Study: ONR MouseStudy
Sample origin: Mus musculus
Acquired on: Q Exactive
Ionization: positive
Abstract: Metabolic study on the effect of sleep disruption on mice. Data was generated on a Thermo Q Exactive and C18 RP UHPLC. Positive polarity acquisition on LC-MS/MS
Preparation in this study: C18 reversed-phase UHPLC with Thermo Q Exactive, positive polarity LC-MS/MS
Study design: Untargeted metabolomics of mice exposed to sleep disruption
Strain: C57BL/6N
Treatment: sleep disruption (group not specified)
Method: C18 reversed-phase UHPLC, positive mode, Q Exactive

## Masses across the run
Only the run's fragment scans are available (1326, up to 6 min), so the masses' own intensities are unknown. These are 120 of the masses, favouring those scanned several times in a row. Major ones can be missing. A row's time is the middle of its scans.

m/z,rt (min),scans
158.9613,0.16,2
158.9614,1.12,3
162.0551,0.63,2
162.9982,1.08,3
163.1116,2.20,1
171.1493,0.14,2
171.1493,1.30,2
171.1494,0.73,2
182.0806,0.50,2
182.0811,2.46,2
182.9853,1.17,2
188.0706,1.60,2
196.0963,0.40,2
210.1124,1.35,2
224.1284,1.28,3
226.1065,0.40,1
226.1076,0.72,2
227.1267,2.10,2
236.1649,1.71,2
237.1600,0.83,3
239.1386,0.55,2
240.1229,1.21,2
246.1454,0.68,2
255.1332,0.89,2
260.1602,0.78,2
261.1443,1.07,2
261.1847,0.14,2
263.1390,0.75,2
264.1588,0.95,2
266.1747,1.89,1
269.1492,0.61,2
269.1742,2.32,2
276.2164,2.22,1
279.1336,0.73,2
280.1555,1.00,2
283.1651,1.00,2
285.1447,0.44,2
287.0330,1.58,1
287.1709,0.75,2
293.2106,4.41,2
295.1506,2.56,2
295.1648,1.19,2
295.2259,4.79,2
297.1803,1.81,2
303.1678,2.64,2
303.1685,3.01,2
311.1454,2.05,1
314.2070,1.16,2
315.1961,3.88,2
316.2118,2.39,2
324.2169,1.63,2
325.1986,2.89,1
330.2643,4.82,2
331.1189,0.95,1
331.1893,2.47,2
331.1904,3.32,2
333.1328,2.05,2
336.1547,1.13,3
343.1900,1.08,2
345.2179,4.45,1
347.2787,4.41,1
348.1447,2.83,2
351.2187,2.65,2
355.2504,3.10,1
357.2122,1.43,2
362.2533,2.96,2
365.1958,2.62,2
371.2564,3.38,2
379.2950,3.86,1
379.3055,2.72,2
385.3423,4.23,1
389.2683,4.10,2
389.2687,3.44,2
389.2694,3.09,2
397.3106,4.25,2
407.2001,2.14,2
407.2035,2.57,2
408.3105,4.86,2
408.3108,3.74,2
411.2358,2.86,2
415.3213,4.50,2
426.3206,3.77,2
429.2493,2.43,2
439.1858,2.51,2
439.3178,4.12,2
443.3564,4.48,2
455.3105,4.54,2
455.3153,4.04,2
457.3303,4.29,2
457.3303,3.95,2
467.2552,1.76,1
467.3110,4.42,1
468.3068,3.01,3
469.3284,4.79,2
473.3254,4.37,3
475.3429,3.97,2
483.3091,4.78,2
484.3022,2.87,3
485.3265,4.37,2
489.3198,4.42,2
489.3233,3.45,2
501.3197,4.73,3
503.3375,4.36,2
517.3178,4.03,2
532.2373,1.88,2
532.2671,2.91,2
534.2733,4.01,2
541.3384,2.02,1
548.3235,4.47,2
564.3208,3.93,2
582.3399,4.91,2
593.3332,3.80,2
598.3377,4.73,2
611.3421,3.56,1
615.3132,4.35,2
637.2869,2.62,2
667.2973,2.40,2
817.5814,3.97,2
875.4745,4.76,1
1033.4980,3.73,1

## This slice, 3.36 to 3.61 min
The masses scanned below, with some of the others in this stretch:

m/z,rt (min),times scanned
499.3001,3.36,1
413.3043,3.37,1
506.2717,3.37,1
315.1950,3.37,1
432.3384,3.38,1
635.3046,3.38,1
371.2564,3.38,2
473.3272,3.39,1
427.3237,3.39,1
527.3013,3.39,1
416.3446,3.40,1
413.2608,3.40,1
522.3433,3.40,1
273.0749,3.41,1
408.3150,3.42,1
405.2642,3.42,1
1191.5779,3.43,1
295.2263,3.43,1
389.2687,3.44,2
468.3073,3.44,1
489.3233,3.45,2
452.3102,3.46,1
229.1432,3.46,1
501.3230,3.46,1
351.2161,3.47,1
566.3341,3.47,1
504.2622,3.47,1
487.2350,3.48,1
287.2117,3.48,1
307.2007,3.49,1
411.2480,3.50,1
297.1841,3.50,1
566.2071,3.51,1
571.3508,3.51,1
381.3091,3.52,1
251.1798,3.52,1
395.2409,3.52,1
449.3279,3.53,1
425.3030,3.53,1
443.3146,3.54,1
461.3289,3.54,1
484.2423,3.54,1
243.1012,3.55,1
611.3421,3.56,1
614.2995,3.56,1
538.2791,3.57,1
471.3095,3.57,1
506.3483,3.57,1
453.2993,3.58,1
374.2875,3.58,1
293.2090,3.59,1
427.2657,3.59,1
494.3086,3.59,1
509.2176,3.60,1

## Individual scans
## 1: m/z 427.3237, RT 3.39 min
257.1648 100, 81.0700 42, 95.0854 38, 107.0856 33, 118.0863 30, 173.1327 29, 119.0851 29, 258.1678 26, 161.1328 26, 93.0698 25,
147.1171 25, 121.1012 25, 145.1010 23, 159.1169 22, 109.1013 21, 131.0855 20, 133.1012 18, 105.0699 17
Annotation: Fragments with one fitting formula: 173.1327 C13H17+, 161.1328 C12H17+, 159.1169 C12H15+, 147.1171 C11H15+, 145.1010 C11H13+, 131.0855 C10H11+, 119.0851 C9H11+, 118.0863 C5H12NO2+, 109.1013 C8H13+, 107.0856 C8H11+, 105.0699 C8H9+, 95.0854 C7H11+, 93.0698 C7H9+, 81.0700 C6H9+. No confident formula. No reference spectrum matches.

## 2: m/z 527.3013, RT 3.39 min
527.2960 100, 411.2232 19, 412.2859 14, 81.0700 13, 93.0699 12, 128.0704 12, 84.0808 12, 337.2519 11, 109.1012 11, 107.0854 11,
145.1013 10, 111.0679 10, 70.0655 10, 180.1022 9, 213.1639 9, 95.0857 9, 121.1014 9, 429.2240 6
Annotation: Fragments with one fitting formula: 145.1013 C11H13+, 109.1012 C8H13+, 107.0854 C8H11+, 95.0857 C7H11+, 93.0699 C7H9+, 84.0808 C5H10N+, 81.0700 C6H9+, 70.0655 C4H8N+. No confident formula. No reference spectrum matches.

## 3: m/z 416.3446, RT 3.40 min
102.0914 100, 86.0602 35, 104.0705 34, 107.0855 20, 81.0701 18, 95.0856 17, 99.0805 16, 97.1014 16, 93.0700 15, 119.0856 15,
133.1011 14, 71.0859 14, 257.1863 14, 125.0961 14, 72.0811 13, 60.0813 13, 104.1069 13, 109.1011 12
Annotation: Fragments with one fitting formula: 125.0961 C8H13O+, 119.0856 C9H11+, 109.1011 C8H13+, 107.0855 C8H11+, 104.1069 C5H14NO+, 104.0705 C4H10NO2+, 102.0914 C5H12NO+, 99.0805 C6H11O+, 97.1014 C7H13+, 95.0856 C7H11+, 93.0700 C7H9+, 86.0602 C4H8NO+, 81.0701 C6H9+, 72.0811 C4H10N+, 71.0859 C5H11+, 60.0813 C3H10N+. No confident formula. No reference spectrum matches.

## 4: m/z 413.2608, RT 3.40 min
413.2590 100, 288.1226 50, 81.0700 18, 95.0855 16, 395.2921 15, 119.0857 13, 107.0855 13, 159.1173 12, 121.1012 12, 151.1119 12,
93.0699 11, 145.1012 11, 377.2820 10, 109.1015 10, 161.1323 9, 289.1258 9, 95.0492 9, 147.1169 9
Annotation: Fragments with one fitting formula: 161.1323 C12H17+, 159.1173 C12H15+, 151.1119 C10H15O+, 147.1169 C11H15+, 145.1012 C11H13+, 119.0857 C9H11+, 109.1015 C8H13+, 107.0855 C8H11+, 95.0855 C7H11+, 95.0492 C6H7O+, 93.0699 C7H9+, 81.0700 C6H9+. No confident formula. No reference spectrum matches.

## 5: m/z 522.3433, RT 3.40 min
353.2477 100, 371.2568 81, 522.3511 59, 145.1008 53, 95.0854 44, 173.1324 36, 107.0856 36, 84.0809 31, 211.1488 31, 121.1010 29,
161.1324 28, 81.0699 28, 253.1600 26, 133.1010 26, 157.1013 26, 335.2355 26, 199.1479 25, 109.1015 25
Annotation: Fragments with one fitting formula: 173.1324 C13H17+, 161.1324 C12H17+, 157.1013 C12H13+, 145.1008 C11H13+, 109.1015 C8H13+, 107.0856 C8H11+, 95.0854 C7H11+, 84.0809 C5H10N+, 81.0699 C6H9+. No confident formula. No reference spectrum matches.

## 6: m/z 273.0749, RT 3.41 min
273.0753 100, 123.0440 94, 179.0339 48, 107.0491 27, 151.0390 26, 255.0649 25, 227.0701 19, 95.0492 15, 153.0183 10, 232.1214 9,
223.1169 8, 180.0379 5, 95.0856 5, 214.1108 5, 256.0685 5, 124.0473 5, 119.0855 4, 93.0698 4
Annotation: Tentatively BIDD:ER0071, O=C1c2c(O)cc(O)cc2OCC1c1ccc(O)cc1 (C15H12O5, [M+H]+). (p = 0.51).
Chance of each structure for C15H12O5 [M+H]+:
  BIDD:ER0071, O=C1c2c(O)cc(O)cc2OCC1c1ccc(O)cc1, p=0.51
  6-Hydroxydihydrodaidzein, O=C1c2cc(O)c(O)cc2OCC1c1ccc(O)cc1, p=0.18
  8-Hydroxydihydrodaidzein, O=C1c2ccc(O)c(O)c2OCC1c1ccc(O)cc1, p=0.05
  7,8-dihydroxy-3-(4-hydroxyphenyl)-3,4-dihydrochromen-2-one, O=C1Oc2c(ccc(O)c2O)CC1c1ccc(O)cc1, p=0.04
  not listed, p=0.22
Peak formulas, by exact mass:
  m/z 93.0698 C7H9+ loss of C8H4O5
  m/z 95.0492 C6H7O+ loss of C9H6O4
  m/z 107.0491 C7H7O+ loss of C8H6O4
  m/z 123.0440 C7H7O2+ loss of C8H6O3
  m/z 151.0390 C8H7O3+ loss of C7H6O2
  m/z 153.0183 C7H5O4+ loss of C8H8O
  m/z 179.0339 C9H7O4+ loss of C6H6O
  m/z 227.0701 C14H11O3+ loss of CH2O2
  m/z 255.0649 C15H11O4+ loss of H2O
  m/z 273.0753 C15H13O5+ (precursor)

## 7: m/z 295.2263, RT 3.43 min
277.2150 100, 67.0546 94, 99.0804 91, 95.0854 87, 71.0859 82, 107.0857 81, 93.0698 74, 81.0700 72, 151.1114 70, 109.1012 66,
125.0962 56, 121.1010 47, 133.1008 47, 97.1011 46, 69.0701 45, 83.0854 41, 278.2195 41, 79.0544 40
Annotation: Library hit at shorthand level: FA 18:3;O | C18H30O3 | [M+H]+.
Peak formulas, by exact mass:
  m/z 67.0546 C5H7+
  m/z 69.0701 C5H9+
  m/z 71.0859 C5H11+
  m/z 79.0544 C6H7+
  m/z 81.0700 C6H9+
  m/z 83.0854 C6H11+
  m/z 93.0698 C7H9+
  m/z 95.0854 C7H11+
  m/z 97.1011 C7H13+ loss of C11H18O3
  m/z 99.0804 C6H11O+ loss of C12H20O2
  m/z 107.0857 C8H11+ loss of C10H20O3
  m/z 109.1012 C8H13+ loss of C10H18O3
  m/z 125.0962 C8H13O+ loss of C10H18O2
  m/z 151.1114 C10H15O+ loss of C8H16O2
  m/z 277.2150 C18H29O2+ loss of H2O

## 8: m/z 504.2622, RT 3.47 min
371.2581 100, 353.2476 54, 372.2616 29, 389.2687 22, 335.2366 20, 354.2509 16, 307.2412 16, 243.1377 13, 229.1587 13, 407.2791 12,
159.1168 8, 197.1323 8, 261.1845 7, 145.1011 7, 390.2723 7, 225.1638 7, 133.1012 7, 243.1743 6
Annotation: Ion C24H42NO8S+, likely [M+NH4]+ of C24H38O8S; structure open.

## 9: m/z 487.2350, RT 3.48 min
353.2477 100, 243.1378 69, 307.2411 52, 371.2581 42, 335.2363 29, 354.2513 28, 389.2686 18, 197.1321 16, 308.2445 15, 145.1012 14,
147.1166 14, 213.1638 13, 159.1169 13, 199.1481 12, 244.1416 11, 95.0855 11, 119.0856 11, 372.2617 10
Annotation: Appears at about the same time as scan 8, and the two masses fit one molecule, C24H38O8S, as [M+NH4]+ there and [M+H]+ here. The ion is then C24H39O8S+.
Peak formulas, by exact mass:
  m/z 95.0855 C7H11+
  m/z 119.0856 C9H11+
  m/z 145.1012 C11H13+
  m/z 147.1166 C11H15+
  m/z 159.1169 C12H15+
  m/z 197.1321 C15H17+
  m/z 199.1481 C15H19+
  m/z 213.1638 C16H21+
  m/z 243.1378 C16H19O2+
  m/z 307.2411 C23H31+
  m/z 389.2686 C24H37O4+ loss of H2O4S

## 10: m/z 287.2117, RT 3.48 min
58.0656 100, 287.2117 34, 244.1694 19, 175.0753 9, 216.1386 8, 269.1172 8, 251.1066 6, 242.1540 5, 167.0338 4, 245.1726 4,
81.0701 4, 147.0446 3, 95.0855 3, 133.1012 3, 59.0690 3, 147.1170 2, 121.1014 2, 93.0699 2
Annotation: Fragments with one fitting formula: 58.0656 C3H8N+. Candidate ion formulas, none certain: C18H27N2O+, score 0.25. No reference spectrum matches.

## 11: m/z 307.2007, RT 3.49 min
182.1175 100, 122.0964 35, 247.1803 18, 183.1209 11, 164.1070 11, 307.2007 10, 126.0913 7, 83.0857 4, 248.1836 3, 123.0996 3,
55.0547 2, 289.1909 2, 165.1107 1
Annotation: Ion formula probably C17H27N2O3+. (p = 0.51).
Peak formulas, by exact mass:
  m/z 122.0964 C8H12N+ loss of C9H15NO3
  m/z 126.0913 C7H12NO+ loss of C10H15NO2
  m/z 164.1070 C10H14NO+ loss of C7H13NO2
  m/z 182.1175 C10H16NO2+ loss of C7H11NO
  m/z 247.1803 C15H23N2O+ loss of C2H4O2
  m/z 307.2007 C17H27N2O3+ (precursor)

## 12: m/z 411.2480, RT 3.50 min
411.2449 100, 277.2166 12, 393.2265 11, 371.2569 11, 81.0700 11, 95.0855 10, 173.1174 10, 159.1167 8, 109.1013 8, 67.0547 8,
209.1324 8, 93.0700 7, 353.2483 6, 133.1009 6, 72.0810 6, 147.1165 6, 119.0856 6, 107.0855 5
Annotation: Fragments with one fitting formula: 173.1174 C9H17O3+, 159.1167 C12H15+, 147.1165 C11H15+, 119.0856 C9H11+, 109.1013 C8H13+, 107.0855 C8H11+, 95.0855 C7H11+, 93.0700 C7H9+, 81.0700 C6H9+, 72.0810 C4H10N+, 67.0547 C5H7+. No confident formula. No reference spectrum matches.

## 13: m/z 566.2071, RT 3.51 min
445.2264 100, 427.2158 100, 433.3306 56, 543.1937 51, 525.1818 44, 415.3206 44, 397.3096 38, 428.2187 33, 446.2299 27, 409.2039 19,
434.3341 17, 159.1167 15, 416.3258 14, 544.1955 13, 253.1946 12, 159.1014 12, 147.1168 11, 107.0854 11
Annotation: Fragments with one fitting formula: 159.1167 C12H15+, 147.1168 C11H15+, 107.0854 C8H11+. No confident formula. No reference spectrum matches.

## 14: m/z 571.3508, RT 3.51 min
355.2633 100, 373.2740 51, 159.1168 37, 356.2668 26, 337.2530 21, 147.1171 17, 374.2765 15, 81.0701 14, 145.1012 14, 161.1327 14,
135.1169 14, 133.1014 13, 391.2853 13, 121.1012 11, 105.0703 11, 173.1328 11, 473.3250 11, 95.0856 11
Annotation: Ion C30H51O10+, likely [M+H]+ of C30H50O10; structure open. This scan alone may not settle the call. (p = 0.86).
Chance of each structure for C30H50O10 [M+H]+:
  CC(CCC(=O)O)C1CCC2C3C(O)CC4CC(OC5OC(CO)C(O)C(O)C5O)CCC4(C)C3CC(O)C12C, p=0.10
  CC(CCC(=O)O)C1CCC2C3C(O)C(OC4OC(CO)C(O)C(O)C4O)C4CC(O)CCC4(C)C3CCC12C (in silico), p=0.10
  CC(CCC(=O)O)C1CCC2C3C(O)C(O)C4CC(OC5OC(CO)C(O)C(O)C5O)CCC4(C)C3CCC12C, p=0.07
  not listed, p=0.73
Peak formulas, by exact mass:
  m/z 81.0701 C6H9+
  m/z 95.0856 C7H11+
  m/z 105.0703 C8H9+
  m/z 135.1169 C10H15+
  m/z 145.1012 C11H13+
  m/z 147.1171 C11H15+
  m/z 159.1168 C12H15+
  m/z 161.1327 C12H17+
  m/z 173.1328 C13H17+
  m/z 373.2740 C24H37O3+ loss of C6H14O7
  m/z 391.2853 C24H39O4+ loss of C6H12O6
  m/z 473.3250 C29H45O5+

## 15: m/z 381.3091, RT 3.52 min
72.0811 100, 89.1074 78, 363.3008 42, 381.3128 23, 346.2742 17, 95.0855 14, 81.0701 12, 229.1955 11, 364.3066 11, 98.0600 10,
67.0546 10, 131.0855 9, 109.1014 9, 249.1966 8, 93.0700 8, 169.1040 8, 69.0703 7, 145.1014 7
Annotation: Ion C22H41N2O3+, likely [M+H]+ of C22H40N2O3; structure open. (p = 0.81).
Chance of each structure for C22H40N2O3 [M+H]+:
  CCCCCC(O)C=CC1CCC(=O)C1CCCCC(=O)NCCCCN (in silico), p=0.11
  not listed, p=0.89
Peak formulas, by exact mass:
  m/z 67.0546 C5H7+
  m/z 69.0703 C5H9+
  m/z 72.0811 C4H10N+
  m/z 81.0701 C6H9+
  m/z 89.1074 C4H13N2+
  m/z 93.0700 C7H9+
  m/z 95.0855 C7H11+
  m/z 98.0600 C5H8NO+
  m/z 109.1014 C8H13+
  m/z 131.0855 C10H11+
  m/z 145.1014 C11H13+
  m/z 249.1966 C15H25N2O+ loss of C7H16O2
  m/z 346.2742 C22H36NO2+ loss of H2O + NH3
  m/z 363.3008 C22H39N2O2+ loss of H2O
  m/z 381.3128 C22H41N2O3+ (precursor)

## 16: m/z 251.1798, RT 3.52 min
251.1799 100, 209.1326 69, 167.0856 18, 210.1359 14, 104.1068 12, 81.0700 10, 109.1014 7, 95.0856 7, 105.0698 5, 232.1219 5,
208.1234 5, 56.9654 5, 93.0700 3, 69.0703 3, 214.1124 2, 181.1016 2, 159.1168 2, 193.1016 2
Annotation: The ion is C19H23+. (p = 0.99).
Peak formulas, by exact mass:
  m/z 81.0700 C6H9+ loss of C13H14
  m/z 93.0700 C7H9+ loss of C12H14
  m/z 95.0856 C7H11+ loss of C12H12
  m/z 105.0698 C8H9+ loss of C11H14
  m/z 109.1014 C8H13+ loss of C11H10
  m/z 167.0856 C13H11+ loss of C6H12
  m/z 209.1326 C16H17+ loss of C3H6
  m/z 251.1799 C19H23+ (precursor)

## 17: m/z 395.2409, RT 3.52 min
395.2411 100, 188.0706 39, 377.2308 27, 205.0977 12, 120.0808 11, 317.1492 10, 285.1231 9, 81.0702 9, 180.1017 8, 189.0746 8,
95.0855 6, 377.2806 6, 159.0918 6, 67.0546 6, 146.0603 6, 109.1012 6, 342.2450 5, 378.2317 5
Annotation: Mass differences fit H2O to 377.2308. Fragments with one fitting formula: 159.0918 C10H11N2+, 120.0808 C8H10N+, 109.1012 C8H13+, 95.0855 C7H11+, 81.0702 C6H9+, 67.0546 C5H7+. No confident formula. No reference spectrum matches.

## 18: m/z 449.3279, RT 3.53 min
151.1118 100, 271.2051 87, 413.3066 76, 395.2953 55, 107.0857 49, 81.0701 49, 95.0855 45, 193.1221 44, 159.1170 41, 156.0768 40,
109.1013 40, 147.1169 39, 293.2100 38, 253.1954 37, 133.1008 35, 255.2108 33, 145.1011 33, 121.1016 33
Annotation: The ion is C27H45O5+. This scan alone may not settle the call. (p = 0.92).
Peak formulas, by exact mass:
  m/z 81.0701 C6H9+
  m/z 95.0855 C7H11+
  m/z 107.0857 C8H11+
  m/z 109.1013 C8H13+
  m/z 145.1011 C11H13+
  m/z 147.1169 C11H15+
  m/z 151.1118 C10H15O+
  m/z 159.1170 C12H15+
  m/z 193.1221 C12H17O2+
  m/z 255.2108 C19H27+ loss of C8H18O5
  m/z 271.2051 C19H27O+ loss of C8H18O4
  m/z 293.2100 C18H29O3+ loss of C9H16O2
  m/z 395.2953 C27H39O2+ loss of 3 H2O
  m/z 413.3066 C27H41O3+ loss of 2 H2O

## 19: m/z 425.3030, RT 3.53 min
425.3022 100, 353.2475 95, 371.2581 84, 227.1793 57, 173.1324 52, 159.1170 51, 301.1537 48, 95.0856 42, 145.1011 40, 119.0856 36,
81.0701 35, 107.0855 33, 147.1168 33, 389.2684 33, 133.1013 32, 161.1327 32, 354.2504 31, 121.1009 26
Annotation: Fragments with one fitting formula: 173.1324 C13H17+, 161.1327 C12H17+, 159.1170 C12H15+, 147.1168 C11H15+, 145.1011 C11H13+, 119.0856 C9H11+, 107.0855 C8H11+, 95.0856 C7H11+, 81.0701 C6H9+. No confident formula. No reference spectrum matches.

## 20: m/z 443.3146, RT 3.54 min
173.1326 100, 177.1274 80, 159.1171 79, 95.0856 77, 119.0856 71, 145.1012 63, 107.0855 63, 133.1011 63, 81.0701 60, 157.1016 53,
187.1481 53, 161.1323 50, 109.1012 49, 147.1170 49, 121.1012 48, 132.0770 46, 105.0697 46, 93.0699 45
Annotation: Fragments with one fitting formula: 173.1326 C13H17+, 161.1323 C12H17+, 159.1171 C12H15+, 157.1016 C12H13+, 147.1170 C11H15+, 145.1012 C11H13+, 119.0856 C9H11+, 109.1012 C8H13+, 107.0855 C8H11+, 105.0697 C8H9+, 95.0856 C7H11+, 93.0699 C7H9+, 81.0701 C6H9+. No confident formula. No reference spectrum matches.

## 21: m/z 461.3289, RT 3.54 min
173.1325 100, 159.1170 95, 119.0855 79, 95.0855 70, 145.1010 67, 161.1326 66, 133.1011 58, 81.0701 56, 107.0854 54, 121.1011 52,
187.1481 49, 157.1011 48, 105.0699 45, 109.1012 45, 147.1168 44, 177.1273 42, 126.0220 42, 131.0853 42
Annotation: Fragments with one fitting formula: 173.1325 C13H17+, 161.1326 C12H17+, 159.1170 C12H15+, 157.1011 C12H13+, 147.1168 C11H15+, 145.1010 C11H13+, 131.0853 C10H11+, 119.0855 C9H11+, 109.1012 C8H13+, 107.0854 C8H11+, 105.0699 C8H9+, 95.0855 C7H11+, 81.0701 C6H9+. Candidate ion formulas, none certain: C28H46ClN2O+, score 0.12. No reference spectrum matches.

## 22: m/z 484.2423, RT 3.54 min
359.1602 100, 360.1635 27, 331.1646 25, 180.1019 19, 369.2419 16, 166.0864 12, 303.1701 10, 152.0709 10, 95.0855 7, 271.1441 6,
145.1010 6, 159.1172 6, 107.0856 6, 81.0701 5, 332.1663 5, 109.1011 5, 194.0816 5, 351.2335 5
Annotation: Ion C26H34N3O6+, likely [M+H]+ of C26H33N3O6; structure open. (p = 0.90).
Peak formulas, by exact mass:
  m/z 81.0701 C6H9+
  m/z 95.0855 C7H11+
  m/z 107.0856 C8H11+
  m/z 109.1011 C8H13+
  m/z 145.1010 C11H13+
  m/z 152.0709 C8H10NO2+
  m/z 159.1172 C12H15+
  m/z 166.0864 C9H12NO2+
  m/z 180.1019 C10H14NO2+
  m/z 194.0816 C10H12NO3+
  m/z 271.1441 C16H19N2O2+
  m/z 303.1701 C17H23N2O3+ loss of C9H11NO3
  m/z 331.1646 C18H23N2O4+ loss of C8H11NO2
  m/z 351.2335 C24H31O2+ loss of C2H3N3O4
  m/z 359.1602 C19H23N2O5+ loss of C7H11NO
  m/z 369.2419 C24H33O3+ loss of C2HN3O3

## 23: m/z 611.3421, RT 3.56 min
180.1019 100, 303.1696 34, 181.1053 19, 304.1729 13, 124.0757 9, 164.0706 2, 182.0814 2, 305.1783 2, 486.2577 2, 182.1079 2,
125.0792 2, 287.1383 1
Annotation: Ion formula probably C33H47N4O7+. (p = 0.88).
Peak formulas, by exact mass:
  m/z 124.0757 C7H10NO+
  m/z 180.1019 C10H14NO2+
  m/z 303.1696 C17H23N2O3+

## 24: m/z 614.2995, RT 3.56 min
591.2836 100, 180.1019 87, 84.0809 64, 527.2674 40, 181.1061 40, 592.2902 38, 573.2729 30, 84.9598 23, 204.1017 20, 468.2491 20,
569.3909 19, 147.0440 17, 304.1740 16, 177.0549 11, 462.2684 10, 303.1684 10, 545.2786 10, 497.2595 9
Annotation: Fragments with one fitting formula: 84.0809 C5H10N+. No confident formula. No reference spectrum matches.

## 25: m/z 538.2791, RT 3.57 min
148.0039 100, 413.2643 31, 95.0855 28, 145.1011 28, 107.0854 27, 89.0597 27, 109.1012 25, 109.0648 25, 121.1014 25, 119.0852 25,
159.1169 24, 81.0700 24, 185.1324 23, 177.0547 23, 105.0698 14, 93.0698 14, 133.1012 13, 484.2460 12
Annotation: Tentatively Taurocholic acid, CC(CCC(=O)NCCS(=O)(=O)O)C1CCC2C3C(O)CC4CC(O)CCC4(C)C3CC(O)C12C or a related isomer (C26H45NO7S, [M+Na]+). (p = 0.52). Likely class: Steroids and steroid derivatives. This scan alone may not settle the call.
Peak formulas, by exact mass:
  m/z 81.0700 C6H9+
  m/z 93.0698 C7H9+
  m/z 95.0855 C7H11+
  m/z 105.0698 C8H9+
  m/z 107.0854 C8H11+
  m/z 109.0648 C7H9O+
  m/z 109.1012 C8H13+
  m/z 119.0852 C9H11+
  m/z 145.1011 C11H13+
  m/z 159.1169 C12H15+
  m/z 177.0547 C10H9O3+
  m/z 185.1324 C14H17+
  m/z 413.2643 C24H38NaO4+ loss of C2H7NO3S

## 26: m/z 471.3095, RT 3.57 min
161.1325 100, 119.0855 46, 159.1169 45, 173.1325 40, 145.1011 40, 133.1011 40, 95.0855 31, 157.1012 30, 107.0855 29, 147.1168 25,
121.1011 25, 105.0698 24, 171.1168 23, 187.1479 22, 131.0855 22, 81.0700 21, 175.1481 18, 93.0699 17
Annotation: Ion C29H43O5+, likely [M+H]+ of C29H42O5; structure open. (p = 0.86).
Peak formulas, by exact mass:
  m/z 81.0700 C6H9+
  m/z 93.0699 C7H9+
  m/z 95.0855 C7H11+
  m/z 105.0698 C8H9+
  m/z 107.0855 C8H11+
  m/z 119.0855 C9H11+
  m/z 131.0855 C10H11+
  m/z 145.1011 C11H13+
  m/z 147.1168 C11H15+
  m/z 157.1012 C12H13+
  m/z 159.1169 C12H15+
  m/z 161.1325 C12H17+
  m/z 171.1168 C13H15+
  m/z 173.1325 C13H17+
  m/z 175.1481 C13H19+
  m/z 187.1479 C14H19+

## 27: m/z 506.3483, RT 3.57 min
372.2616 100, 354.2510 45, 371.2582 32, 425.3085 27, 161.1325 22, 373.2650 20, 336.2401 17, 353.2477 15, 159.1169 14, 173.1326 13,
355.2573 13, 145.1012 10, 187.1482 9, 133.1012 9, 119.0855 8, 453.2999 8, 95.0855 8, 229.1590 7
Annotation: The ion is C29H48NO6+. This scan alone may not settle the call. Some main peaks are unassigned, so the spectrum may be mixed.

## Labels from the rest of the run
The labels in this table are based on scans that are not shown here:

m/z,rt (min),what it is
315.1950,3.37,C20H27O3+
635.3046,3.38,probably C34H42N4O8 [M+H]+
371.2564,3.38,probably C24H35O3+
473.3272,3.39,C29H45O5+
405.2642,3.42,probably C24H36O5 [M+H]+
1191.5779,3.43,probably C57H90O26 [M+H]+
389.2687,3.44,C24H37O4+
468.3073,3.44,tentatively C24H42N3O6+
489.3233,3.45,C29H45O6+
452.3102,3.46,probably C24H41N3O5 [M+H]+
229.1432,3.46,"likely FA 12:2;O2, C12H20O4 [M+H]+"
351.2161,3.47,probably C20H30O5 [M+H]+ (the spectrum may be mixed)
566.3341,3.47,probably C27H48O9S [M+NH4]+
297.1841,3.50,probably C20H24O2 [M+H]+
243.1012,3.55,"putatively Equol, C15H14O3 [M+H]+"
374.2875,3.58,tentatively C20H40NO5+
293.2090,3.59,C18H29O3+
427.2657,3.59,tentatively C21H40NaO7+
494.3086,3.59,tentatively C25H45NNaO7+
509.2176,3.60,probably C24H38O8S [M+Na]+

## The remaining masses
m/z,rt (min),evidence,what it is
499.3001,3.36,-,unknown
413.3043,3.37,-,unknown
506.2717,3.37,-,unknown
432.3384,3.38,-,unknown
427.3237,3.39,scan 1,unknown
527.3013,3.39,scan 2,unknown
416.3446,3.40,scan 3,unknown
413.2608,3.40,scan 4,unknown
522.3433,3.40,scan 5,unknown
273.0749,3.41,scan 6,"tentatively BIDD:ER0071, C15H12O5 [M+H]+"
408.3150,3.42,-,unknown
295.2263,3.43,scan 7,"putatively FA 18:3;O, C18H30O3 [M+H]+"
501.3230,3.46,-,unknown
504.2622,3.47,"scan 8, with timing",probably [M+NH4]+ of the molecule that gives 487.2350 (C24H38O8S)
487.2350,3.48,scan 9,probably C24H38O8S [M+H]+
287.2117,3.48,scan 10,unknown
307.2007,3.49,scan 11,tentatively C17H27N2O3+
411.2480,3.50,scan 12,unknown
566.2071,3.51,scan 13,unknown
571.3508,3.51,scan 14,probably C30H50O10 [M+H]+
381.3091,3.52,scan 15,probably C22H40N2O3 [M+H]+
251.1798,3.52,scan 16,C19H23+
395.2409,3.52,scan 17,unknown
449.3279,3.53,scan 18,probably C27H45O5+
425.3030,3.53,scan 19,unknown
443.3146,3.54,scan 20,unknown
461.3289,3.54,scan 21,unknown
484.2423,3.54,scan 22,probably C26H33N3O6 [M+H]+
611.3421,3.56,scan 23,tentatively C33H47N4O7+
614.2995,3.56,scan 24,unknown
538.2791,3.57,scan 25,"tentatively Taurocholic acid or an isomer, C26H45NO7S [M+Na]+"
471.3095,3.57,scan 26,probably C29H42O5 [M+H]+
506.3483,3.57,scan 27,probably C29H48NO6+ (the spectrum may be mixed)
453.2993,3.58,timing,probably [M+H-H2O]+ of the molecule that gives 471.3095 (C29H42O5)

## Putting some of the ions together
- At 3.48 min, 2 masses probably come from one molecule, C24H38O8S: 487.2350 [M+H]+ and 504.2622 [M+NH4]+.
- At 3.57 min, 2 masses probably come from one molecule, C29H42O5: 471.3095 [M+H]+ and 453.2993 [M+H-H2O]+.